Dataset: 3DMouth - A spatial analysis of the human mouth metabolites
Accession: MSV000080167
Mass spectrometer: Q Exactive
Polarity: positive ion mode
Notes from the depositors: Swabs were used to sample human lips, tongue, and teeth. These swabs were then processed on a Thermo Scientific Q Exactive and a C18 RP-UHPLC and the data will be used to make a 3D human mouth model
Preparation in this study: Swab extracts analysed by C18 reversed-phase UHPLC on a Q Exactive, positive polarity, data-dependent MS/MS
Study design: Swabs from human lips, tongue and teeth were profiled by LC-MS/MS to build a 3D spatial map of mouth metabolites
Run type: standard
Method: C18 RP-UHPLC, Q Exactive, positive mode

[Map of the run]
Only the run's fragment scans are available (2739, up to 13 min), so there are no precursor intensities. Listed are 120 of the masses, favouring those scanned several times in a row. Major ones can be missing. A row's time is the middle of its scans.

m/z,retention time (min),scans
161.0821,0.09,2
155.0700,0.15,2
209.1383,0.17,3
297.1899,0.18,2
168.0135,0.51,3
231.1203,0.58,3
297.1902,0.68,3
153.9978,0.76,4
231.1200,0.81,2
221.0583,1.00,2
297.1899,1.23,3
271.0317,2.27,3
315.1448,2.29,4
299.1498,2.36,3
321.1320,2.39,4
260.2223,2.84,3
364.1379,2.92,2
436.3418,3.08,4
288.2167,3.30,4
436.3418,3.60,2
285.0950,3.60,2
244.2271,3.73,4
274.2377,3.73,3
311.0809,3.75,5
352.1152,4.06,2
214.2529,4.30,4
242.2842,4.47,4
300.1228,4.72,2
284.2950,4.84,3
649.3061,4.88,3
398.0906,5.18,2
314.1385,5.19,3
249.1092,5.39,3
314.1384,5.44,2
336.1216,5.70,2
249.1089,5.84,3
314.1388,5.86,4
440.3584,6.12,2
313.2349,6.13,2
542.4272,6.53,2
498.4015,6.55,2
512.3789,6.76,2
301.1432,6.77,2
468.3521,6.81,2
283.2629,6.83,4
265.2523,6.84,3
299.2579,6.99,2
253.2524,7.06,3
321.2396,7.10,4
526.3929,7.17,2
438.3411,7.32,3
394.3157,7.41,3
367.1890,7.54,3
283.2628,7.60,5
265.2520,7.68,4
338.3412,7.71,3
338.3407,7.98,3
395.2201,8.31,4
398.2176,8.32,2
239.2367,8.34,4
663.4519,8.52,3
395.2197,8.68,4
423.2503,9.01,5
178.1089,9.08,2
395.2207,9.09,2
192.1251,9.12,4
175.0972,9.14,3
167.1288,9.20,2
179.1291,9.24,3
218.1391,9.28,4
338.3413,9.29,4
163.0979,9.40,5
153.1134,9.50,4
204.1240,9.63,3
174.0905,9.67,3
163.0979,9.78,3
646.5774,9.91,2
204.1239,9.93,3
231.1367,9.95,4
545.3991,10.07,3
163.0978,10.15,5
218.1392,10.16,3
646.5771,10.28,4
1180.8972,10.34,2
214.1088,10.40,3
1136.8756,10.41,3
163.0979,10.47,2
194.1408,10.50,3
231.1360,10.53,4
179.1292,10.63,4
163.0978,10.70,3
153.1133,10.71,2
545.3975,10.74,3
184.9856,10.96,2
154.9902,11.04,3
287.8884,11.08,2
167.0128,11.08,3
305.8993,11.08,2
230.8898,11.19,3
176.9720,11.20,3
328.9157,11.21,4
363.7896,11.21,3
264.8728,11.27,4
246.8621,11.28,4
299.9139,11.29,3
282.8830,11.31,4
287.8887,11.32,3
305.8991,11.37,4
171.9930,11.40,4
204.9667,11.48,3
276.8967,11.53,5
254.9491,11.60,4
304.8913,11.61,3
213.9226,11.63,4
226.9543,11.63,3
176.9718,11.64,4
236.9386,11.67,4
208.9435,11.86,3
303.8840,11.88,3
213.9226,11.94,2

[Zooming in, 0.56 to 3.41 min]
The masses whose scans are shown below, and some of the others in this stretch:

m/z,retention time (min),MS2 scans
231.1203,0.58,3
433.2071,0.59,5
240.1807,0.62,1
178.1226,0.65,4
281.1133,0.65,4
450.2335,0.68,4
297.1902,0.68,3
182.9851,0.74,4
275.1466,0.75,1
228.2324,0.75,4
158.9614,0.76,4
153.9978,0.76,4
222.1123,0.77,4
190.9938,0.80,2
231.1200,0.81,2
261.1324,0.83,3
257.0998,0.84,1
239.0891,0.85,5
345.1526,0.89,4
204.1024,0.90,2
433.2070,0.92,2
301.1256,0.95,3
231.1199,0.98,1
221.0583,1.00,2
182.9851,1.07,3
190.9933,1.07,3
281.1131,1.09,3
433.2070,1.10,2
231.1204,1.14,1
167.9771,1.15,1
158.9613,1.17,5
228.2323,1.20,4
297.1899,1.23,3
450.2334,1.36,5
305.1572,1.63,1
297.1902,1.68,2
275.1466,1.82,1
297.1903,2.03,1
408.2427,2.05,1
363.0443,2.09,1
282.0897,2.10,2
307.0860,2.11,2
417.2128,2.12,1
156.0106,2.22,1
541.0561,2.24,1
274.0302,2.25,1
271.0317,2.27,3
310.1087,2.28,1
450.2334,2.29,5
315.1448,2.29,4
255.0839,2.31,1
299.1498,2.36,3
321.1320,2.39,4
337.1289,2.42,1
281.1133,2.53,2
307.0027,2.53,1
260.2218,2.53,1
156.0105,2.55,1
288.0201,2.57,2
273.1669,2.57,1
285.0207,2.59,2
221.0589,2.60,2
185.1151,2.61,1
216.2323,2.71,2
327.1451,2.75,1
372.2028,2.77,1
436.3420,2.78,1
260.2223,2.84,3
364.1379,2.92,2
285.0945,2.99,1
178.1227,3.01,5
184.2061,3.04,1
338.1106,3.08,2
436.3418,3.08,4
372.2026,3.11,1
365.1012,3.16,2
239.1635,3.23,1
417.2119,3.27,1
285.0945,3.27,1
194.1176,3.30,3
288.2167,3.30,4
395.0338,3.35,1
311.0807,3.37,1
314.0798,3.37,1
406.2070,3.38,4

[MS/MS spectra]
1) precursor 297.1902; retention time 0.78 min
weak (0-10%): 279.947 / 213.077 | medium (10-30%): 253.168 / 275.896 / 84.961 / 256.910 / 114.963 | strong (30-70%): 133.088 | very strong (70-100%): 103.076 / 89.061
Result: Tentatively hexaethylene glycol monomethyl ether, COCCOCCOCCOCCOCCOCCO (C13H28O7, [M+H]+). A better scan would help confirm this.
Chance of each structure for C13H28O7 [M+H]+: hexaethylene glycol monomethyl ether, COCCOCCOCCOCCOCCOCCO 0.70; something else 0.30
Annotated peaks: 253.168: C11H25O6+; 133.088: C6H13O3+; 103.076: C5H11O2+; 89.061: C4H9O2+

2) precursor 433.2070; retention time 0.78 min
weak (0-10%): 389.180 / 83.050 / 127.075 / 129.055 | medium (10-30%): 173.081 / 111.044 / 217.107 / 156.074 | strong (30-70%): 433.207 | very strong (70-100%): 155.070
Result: Tentatively 1,4,7,14,17,20-hexaoxacyclohexacosane-8,13,21,26-tetrone, O=C1CCCCC(=O)OCCOCCOC(=O)CCCCC(=O)OCCOCCO1 (C20H32O10, [M+H]+).
Chance of each structure for C20H32O10 [M+H]+: 1,4,7,14,17,20-hexaoxacyclohexacosane-8,13,21,26-tetrone, O=C1CCCCC(=O)OCCOCCOC(=O)CCCCC(=O)OCCOCCO1 0.67; something else 0.33
Annotated peaks: 433.207: precursor; 389.180: C18H29O9+; 217.107: C10H17O5+; 173.081: C8H13O4+; 155.070: C8H11O3+; 129.055: C6H9O3+; 127.075: C7H11O2+; 111.044: C6H7O2+; 83.050: C5H7O+

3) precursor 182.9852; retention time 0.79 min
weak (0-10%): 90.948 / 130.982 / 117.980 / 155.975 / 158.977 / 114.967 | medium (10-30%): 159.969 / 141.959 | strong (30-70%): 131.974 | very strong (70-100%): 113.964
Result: Likely inorganic or metal-containing ion.

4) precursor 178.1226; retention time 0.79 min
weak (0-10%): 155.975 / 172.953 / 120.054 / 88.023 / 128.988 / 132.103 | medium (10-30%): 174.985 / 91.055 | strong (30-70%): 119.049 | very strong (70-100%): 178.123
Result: Composition C11H16NO+; not identified further. A better scan would help confirm this.
Annotated peaks: 178.123: precursor; 119.049: C8H7O+; 91.055: C7H7+

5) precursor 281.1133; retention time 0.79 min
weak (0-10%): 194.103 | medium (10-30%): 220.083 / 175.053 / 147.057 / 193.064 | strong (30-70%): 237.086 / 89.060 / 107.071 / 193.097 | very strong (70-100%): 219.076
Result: Tentative formulas, best first: C13H17N2O5+, score 0.70. Top candidate: [M+H]+ of C13H16N2O5. Under C13H17N2O5+: peaks explained: 237.086 C11H13N2O4+, 219.076 C11H11N2O3+, 193.097 C10H13N2O2+, 193.064 C9H9N2O3+, 175.053 C9H7N2O2+, 147.057 C8H7N2O+, 107.071 C4H11O3+, 89.060 C4H9O2+.

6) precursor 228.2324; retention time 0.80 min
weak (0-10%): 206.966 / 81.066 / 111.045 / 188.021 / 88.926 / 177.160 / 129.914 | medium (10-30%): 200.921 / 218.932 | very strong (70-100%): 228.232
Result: Likely inorganic or metal-containing ion.

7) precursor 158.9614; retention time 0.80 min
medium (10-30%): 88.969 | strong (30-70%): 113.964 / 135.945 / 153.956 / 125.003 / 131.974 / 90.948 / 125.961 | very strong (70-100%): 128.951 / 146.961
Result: Likely salt cluster ion.

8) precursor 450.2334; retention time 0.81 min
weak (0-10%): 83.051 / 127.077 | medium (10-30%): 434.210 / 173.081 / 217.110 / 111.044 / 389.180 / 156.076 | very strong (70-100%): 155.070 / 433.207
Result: [M+NH4]+ of C20H32O10, probably 1,4,7,14,17,20-hexaoxacyclohexacosane-8,13,21,26-tetrone, O=C1CCCCC(=O)OCCOCCOC(=O)CCCCC(=O)OCCOCCO1. Likely class: Carboxylic acids and derivatives.
Chance of each structure for C20H32O10 [M+NH4]+: 1,4,7,14,17,20-hexaoxacyclohexacosane-8,13,21,26-tetrone, O=C1CCCCC(=O)OCCOCCOC(=O)CCCCC(=O)OCCOCCO1 0.74; something else 0.26
Annotated peaks: 433.207: C20H33O10+; 389.180: C18H29O9+; 173.081: C8H13O4+; 155.070: C8H11O3+; 127.077: C7H11O2+; 111.044: C6H7O2+; 83.051: C5H7O+

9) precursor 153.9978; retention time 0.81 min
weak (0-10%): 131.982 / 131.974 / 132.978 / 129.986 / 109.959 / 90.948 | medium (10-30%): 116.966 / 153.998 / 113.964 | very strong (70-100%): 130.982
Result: Likely inorganic or metal-containing ion.

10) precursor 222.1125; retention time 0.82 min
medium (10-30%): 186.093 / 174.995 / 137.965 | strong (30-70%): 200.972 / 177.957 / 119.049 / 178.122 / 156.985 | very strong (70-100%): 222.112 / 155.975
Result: Composition C12H16NO3+; not identified further. A better scan would help confirm this. Much of the strong signal is not assigned to this ion.

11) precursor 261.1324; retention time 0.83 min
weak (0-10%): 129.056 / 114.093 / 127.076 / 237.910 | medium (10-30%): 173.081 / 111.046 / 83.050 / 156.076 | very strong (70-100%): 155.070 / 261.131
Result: Likely magnesium adduct ion: MgC12H19N3O2+.

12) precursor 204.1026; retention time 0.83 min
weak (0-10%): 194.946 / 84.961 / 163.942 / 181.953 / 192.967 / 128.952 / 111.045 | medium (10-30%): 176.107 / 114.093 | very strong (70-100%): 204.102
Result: Composition C12H14NO2+; not identified further.

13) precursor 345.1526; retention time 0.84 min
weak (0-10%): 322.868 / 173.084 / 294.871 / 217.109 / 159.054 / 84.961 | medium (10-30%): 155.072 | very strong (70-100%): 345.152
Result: Ion formula probably C14H26NaO8+. This ion alone may not settle the call.
Annotated peaks: 345.152: precursor; 217.109: C10H17O5+; 173.084: C8H13O4+; 155.072: C8H11O3+

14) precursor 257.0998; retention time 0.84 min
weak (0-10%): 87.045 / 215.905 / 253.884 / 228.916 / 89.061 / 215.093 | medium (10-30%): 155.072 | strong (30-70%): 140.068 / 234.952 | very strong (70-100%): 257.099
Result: Composition C10H18NaO6+; not identified further. This ion alone may not settle the call.

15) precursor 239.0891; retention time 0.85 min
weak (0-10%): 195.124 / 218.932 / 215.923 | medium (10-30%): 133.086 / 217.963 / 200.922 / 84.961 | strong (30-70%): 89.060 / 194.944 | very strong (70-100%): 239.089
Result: Tentatively Lactone G (AA-DEG), O=C1CCCCC(=O)OCCOCCO1 (C10H16O5, [M+Na]+). This ion alone may not settle the call.
Annotated peaks: 239.089: precursor; 133.086: C6H13O3+; 89.060: C4H9O2+

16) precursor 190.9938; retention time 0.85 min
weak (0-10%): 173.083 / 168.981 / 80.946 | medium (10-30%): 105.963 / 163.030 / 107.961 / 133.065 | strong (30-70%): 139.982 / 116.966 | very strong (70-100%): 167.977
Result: Likely inorganic or metal-containing ion.

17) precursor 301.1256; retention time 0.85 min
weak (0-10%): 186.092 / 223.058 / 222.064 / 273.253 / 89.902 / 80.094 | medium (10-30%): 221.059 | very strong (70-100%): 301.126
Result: Ion formula probably C13H18N4NaO3+. This ion alone may not settle the call.

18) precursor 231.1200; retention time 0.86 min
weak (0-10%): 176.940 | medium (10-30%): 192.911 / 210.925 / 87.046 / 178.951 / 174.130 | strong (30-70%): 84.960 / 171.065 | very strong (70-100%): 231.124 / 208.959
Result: Ion formula probably C9H20NaO5+. A better scan would help confirm this. Much of the strong signal is not assigned to this ion.

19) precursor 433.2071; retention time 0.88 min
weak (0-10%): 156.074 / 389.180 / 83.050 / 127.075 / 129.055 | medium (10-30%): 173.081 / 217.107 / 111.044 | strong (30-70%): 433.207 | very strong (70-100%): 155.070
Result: Tentatively 1,4,7,14,17,20-hexaoxacyclohexacosane-8,13,21,26-tetrone, O=C1CCCCC(=O)OCCOCCOC(=O)CCCCC(=O)OCCOCCO1 (C20H32O10, [M+H]+).
Chance of each structure for C20H32O10 [M+H]+: 1,4,7,14,17,20-hexaoxacyclohexacosane-8,13,21,26-tetrone, O=C1CCCCC(=O)OCCOCCOC(=O)CCCCC(=O)OCCOCCO1 0.67; something else 0.33
Annotated peaks: 433.207: precursor; 389.180: C18H29O9+; 217.107: C10H17O5+; 173.081: C8H13O4+; 155.070: C8H11O3+; 129.055: C6H9O3+; 127.075: C7H11O2+; 111.044: C6H7O2+; 83.050: C5H7O+

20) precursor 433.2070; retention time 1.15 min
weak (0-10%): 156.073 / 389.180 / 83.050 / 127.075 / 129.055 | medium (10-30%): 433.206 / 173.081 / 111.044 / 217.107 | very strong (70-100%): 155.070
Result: Tentatively 1,4,7,14,17,20-hexaoxacyclohexacosane-8,13,21,26-tetrone, O=C1CCCCC(=O)OCCOCCOC(=O)CCCCC(=O)OCCOCCO1 (C20H32O10, [M+H]+).
Chance of each structure for C20H32O10 [M+H]+: 1,4,7,14,17,20-hexaoxacyclohexacosane-8,13,21,26-tetrone, O=C1CCCCC(=O)OCCOCCOC(=O)CCCCC(=O)OCCOCCO1 0.67; something else 0.33
Annotated peaks: 433.206: precursor; 389.180: C18H29O9+; 217.107: C10H17O5+; 173.081: C8H13O4+; 155.070: C8H11O3+; 129.055: C6H9O3+; 127.075: C7H11O2+; 111.044: C6H7O2+; 83.050: C5H7O+

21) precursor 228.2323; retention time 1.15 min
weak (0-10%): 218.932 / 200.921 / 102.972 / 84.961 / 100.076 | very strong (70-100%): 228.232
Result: Ion formula probably C14H30NO+. A better scan would help confirm this.

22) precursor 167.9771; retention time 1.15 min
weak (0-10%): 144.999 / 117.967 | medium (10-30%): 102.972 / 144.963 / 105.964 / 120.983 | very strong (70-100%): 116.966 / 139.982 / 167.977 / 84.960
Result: Likely inorganic or metal-containing ion.

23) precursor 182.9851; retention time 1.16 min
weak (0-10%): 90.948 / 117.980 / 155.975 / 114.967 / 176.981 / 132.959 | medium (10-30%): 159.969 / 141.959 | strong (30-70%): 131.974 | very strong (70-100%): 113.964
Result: Likely inorganic or metal-containing ion.

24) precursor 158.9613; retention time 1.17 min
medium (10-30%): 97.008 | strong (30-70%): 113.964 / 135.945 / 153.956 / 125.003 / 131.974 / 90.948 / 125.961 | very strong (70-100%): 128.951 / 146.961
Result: Likely salt cluster ion.

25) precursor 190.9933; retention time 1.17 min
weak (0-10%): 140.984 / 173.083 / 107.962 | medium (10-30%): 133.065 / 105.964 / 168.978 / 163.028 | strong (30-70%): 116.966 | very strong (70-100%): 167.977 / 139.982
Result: Likely inorganic or metal-containing ion.

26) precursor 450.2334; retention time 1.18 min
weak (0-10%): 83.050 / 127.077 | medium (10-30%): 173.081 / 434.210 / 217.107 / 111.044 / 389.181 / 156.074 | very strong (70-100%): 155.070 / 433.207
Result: [M+NH4]+ of C20H32O10, probably 1,4,7,14,17,20-hexaoxacyclohexacosane-8,13,21,26-tetrone, O=C1CCCCC(=O)OCCOCCOC(=O)CCCCC(=O)OCCOCCO1.
Chance of each structure for C20H32O10 [M+NH4]+: 1,4,7,14,17,20-hexaoxacyclohexacosane-8,13,21,26-tetrone, O=C1CCCCC(=O)OCCOCCOC(=O)CCCCC(=O)OCCOCCO1 0.74; something else 0.26
Annotated peaks: 433.207: C20H33O10+; 389.181: C18H29O9+; 217.107: C10H17O5+; 173.081: C8H13O4+; 155.070: C8H11O3+; 111.044: C6H7O2+; 83.050: C5H7O+

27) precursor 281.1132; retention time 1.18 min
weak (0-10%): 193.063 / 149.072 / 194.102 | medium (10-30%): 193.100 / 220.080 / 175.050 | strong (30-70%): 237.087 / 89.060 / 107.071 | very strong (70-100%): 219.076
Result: Ion formula probably C13H17N2O5+. A better scan would help confirm this.
Chance of each structure for C13H18N2O6 [M+H-H2O]+: Cc1ccc(NC(=O)OCCO)cc1NC(=O)OCCO 0.16; something else 0.84
Annotated peaks: 237.087: C11H13N2O4+; 219.076: C11H11N2O3+; 193.100: C10H13N2O2+; 193.063: C9H9N2O3+; 175.050: C9H7N2O2+; 149.072: C8H9N2O+; 107.071: C4H11O3+; 89.060: C4H9O2+

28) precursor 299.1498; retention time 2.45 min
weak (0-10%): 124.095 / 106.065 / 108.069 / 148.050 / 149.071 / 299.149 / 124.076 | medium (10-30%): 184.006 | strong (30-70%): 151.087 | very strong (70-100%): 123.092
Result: Ion formula probably C13H24NaO6+. This ion alone may not settle the call. Much of the strong signal is not assigned to this ion.

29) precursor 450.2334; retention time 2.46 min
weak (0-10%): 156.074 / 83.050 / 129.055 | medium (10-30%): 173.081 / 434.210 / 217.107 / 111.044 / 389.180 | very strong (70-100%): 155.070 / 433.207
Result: [M+NH4]+ of C20H32O10, probably 1,4,7,14,17,20-hexaoxacyclohexacosane-8,13,21,26-tetrone, O=C1CCCCC(=O)OCCOCCOC(=O)CCCCC(=O)OCCOCCO1.
Chance of each structure for C20H32O10 [M+NH4]+: 1,4,7,14,17,20-hexaoxacyclohexacosane-8,13,21,26-tetrone, O=C1CCCCC(=O)OCCOCCOC(=O)CCCCC(=O)OCCOCCO1 0.74; something else 0.26
Annotated peaks: 433.207: C20H33O10+; 389.180: C18H29O9+; 217.107: C10H17O5+; 173.081: C8H13O4+; 155.070: C8H11O3+; 129.055: C6H9O3+; 111.044: C6H7O2+; 83.050: C5H7O+

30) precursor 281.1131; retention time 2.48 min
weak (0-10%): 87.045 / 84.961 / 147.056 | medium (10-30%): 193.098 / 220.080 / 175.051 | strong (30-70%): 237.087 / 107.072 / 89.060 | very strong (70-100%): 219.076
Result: Tentative formulas, best first: C13H17N2O5+, score 0.56. Top candidate: [M+H]+ of C13H16N2O5. Under C13H17N2O5+: fragments: 237.087 C11H13N2O4+, 219.076 C11H11N2O3+, 193.098 C10H13N2O2+, 175.051 C9H7N2O2+, 147.056 C8H7N2O+, 107.072 C4H11O3+, 89.060 C4H9O2+, 87.045 C4H7O2+.

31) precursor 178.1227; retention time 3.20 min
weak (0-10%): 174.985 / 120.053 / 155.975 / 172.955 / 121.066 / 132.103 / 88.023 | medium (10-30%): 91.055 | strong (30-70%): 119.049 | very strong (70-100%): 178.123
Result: Composition C11H16NO+; not identified further.
Annotated peaks: 178.123: precursor; 121.066: C8H9O+; 119.049: C8H7O+; 91.055: C7H7+

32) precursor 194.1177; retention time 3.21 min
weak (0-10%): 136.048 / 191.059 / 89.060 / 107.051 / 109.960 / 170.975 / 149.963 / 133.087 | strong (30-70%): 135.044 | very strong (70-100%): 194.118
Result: Composition C11H16NO2+; not identified further.
Annotated peaks: 194.118: precursor; 135.044: C8H7O2+; 107.051: C7H7O+

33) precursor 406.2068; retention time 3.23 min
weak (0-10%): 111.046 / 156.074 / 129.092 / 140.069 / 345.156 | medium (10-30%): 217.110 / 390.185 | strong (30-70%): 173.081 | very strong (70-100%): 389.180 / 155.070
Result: Composition C18H32NO9+; not identified further.
Annotated peaks: 389.180: C18H29O9+; 345.156: C16H25O8+; 173.081: C8H13O4+; 155.070: C8H11O3+; 129.092: C7H13O2+; 111.046: C6H7O2+

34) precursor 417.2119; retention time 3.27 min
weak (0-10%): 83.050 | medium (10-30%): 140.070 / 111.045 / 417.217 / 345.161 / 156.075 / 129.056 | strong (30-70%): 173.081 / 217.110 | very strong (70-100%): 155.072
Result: C20H33O9+; most likely C20H32O9 as [M+H]+. No structure assigned.
Chance of each structure for C20H32O9 [M+H]+: O=C1CCCCC(=O)OCCOCCOC(=O)CCCCC(=O)OCCCCO1 (in silico) 0.12; CC1CCOC(=O)CCCCC(=O)OCCOCCOC(=O)CCCCC(=O)O1 (in silico) 0.03; something else 0.85
Annotated peaks: 417.217: precursor; 217.110: C10H17O5+; 173.081: C8H13O4+; 155.072: C8H11O3+; 129.056: C6H9O3+; 111.045: C6H7O2+; 83.050: C5H7O+

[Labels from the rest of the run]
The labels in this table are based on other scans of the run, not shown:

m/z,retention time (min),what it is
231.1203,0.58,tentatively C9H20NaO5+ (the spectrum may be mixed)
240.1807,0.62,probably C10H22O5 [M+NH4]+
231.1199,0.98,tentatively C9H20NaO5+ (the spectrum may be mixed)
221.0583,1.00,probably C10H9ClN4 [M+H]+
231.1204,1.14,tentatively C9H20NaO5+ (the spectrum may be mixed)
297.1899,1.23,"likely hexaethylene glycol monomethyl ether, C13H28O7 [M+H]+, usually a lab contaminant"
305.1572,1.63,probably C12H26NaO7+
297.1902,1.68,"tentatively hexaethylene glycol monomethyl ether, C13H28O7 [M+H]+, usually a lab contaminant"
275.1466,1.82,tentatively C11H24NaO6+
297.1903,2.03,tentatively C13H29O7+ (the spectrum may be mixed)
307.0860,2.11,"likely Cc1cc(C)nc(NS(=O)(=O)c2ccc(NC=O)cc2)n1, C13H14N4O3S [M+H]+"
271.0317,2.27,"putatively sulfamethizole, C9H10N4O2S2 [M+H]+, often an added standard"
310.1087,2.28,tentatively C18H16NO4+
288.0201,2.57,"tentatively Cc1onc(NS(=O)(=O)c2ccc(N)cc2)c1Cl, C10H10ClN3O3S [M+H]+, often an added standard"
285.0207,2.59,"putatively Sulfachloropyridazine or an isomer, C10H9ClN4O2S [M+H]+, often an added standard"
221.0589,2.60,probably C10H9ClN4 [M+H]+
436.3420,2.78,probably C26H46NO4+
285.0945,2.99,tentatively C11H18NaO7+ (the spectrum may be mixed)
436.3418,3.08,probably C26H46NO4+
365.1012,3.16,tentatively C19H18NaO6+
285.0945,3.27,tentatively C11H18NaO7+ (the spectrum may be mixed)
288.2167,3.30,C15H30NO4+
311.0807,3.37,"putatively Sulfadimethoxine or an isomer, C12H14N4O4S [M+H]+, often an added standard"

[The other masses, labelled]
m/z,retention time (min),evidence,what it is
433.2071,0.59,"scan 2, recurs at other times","tentatively 1,4,7,14,17,20-hexaoxacyclohexacosane-8,13,21,26-tetrone, C20H32O10 [M+H]+, usually a lab contaminant (perhaps background, or a peak's tail)"
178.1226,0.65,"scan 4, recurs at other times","probably C11H16NO+ (perhaps background, or a peak's tail)"
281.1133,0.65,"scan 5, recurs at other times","unassigned (perhaps background, or a peak's tail)"
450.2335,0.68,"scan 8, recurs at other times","likely 1,4,7,14,17,20-hexaoxacyclohexacosane-8,13,21,26-tetrone, C20H32O10 [M+NH4]+, usually a lab contaminant (perhaps background, or a peak's tail)"
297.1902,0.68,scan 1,"tentatively hexaethylene glycol monomethyl ether, C13H28O7 [M+H]+, usually a lab contaminant"
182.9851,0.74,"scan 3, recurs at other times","probably an inorganic or metal-containing ion (perhaps background, or a peak's tail)"
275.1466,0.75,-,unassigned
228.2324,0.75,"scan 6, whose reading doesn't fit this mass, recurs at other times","unassigned (perhaps background, or a peak's tail)"
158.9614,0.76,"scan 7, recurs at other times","probably a salt cluster ion (perhaps background, or a peak's tail)"
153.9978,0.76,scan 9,probably an inorganic or metal-containing ion
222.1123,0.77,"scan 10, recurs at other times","probably C12H16NO3+ (the spectrum may be mixed) (perhaps background, or a peak's tail)"
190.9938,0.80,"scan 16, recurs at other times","probably an inorganic or metal-containing ion (perhaps background, or a peak's tail)"
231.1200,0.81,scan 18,tentatively C9H20NaO5+ (the spectrum may be mixed)
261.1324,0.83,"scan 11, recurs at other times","probably a magnesium adduct ion (perhaps background, or a peak's tail)"
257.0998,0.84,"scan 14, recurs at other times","probably C10H18NaO6+ (perhaps background, or a peak's tail)"
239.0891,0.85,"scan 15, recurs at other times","tentatively Lactone G (AA-DEG), C10H16O5 [M+Na]+, usually a lab contaminant (perhaps background, or a peak's tail)"
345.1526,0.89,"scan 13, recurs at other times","tentatively C14H26NaO8+ (perhaps background, or a peak's tail)"
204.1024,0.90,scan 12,probably C12H14NO2+
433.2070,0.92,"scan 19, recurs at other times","tentatively 1,4,7,14,17,20-hexaoxacyclohexacosane-8,13,21,26-tetrone, C20H32O10 [M+H]+, usually a lab contaminant (perhaps background, or a peak's tail)"
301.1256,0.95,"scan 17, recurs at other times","tentatively C13H18N4NaO3+ (perhaps background, or a peak's tail)"
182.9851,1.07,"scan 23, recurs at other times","probably an inorganic or metal-containing ion (perhaps background, or a peak's tail)"
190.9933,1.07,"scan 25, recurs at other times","probably an inorganic or metal-containing ion (perhaps background, or a peak's tail)"
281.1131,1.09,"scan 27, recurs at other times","tentatively C13H17N2O5+ (perhaps background, or a peak's tail)"
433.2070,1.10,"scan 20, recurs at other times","tentatively 1,4,7,14,17,20-hexaoxacyclohexacosane-8,13,21,26-tetrone, C20H32O10 [M+H]+, usually a lab contaminant (perhaps background, or a peak's tail)"
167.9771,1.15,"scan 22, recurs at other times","probably an inorganic or metal-containing ion (perhaps background, or a peak's tail)"
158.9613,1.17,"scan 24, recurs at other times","probably a salt cluster ion (perhaps background, or a peak's tail)"
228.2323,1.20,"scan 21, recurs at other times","tentatively C14H30NO+ (perhaps background, or a peak's tail)"
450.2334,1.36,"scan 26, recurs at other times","likely 1,4,7,14,17,20-hexaoxacyclohexacosane-8,13,21,26-tetrone, C20H32O10 [M+NH4]+, usually a lab contaminant (perhaps background, or a peak's tail)"
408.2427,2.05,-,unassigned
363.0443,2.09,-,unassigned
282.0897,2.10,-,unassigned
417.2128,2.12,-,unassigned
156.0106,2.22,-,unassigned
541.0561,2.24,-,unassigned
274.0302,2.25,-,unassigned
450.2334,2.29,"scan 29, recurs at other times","likely 1,4,7,14,17,20-hexaoxacyclohexacosane-8,13,21,26-tetrone, C20H32O10 [M+NH4]+, usually a lab contaminant (perhaps background, or a peak's tail)"
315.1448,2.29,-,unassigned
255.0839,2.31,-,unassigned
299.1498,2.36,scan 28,tentatively C13H24NaO6+ (the spectrum may be mixed)
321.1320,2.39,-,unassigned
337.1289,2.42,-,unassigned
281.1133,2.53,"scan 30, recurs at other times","unassigned (perhaps background, or a peak's tail)"
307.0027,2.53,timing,"probably [M+Na]+ of the molecule that gives 285.0207 (putatively Sulfachloropyridazine or an isomer), often an added standard"
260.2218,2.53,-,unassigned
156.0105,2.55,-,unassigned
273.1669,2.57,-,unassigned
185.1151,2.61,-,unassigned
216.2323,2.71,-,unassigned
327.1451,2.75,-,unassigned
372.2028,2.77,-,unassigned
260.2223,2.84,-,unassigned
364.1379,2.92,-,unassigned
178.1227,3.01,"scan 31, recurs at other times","C11H16NO+ (perhaps background, or a peak's tail)"
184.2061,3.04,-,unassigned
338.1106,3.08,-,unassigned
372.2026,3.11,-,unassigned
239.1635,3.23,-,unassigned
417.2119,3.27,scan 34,probably C20H32O9 [M+H]+
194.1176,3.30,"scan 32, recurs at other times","C11H16NO2+ (perhaps background, or a peak's tail)"
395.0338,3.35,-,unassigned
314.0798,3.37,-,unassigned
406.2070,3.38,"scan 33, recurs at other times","C18H32NO9+ (perhaps background, or a peak's tail)"

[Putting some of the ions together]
- At 2.59 min, 2 masses probably come from one molecule, putatively Sulfachloropyridazine or an isomer (C10H9ClN4O2S), often an added standard: 285.0207 [M+H]+ and 307.0027 [M+Na]+.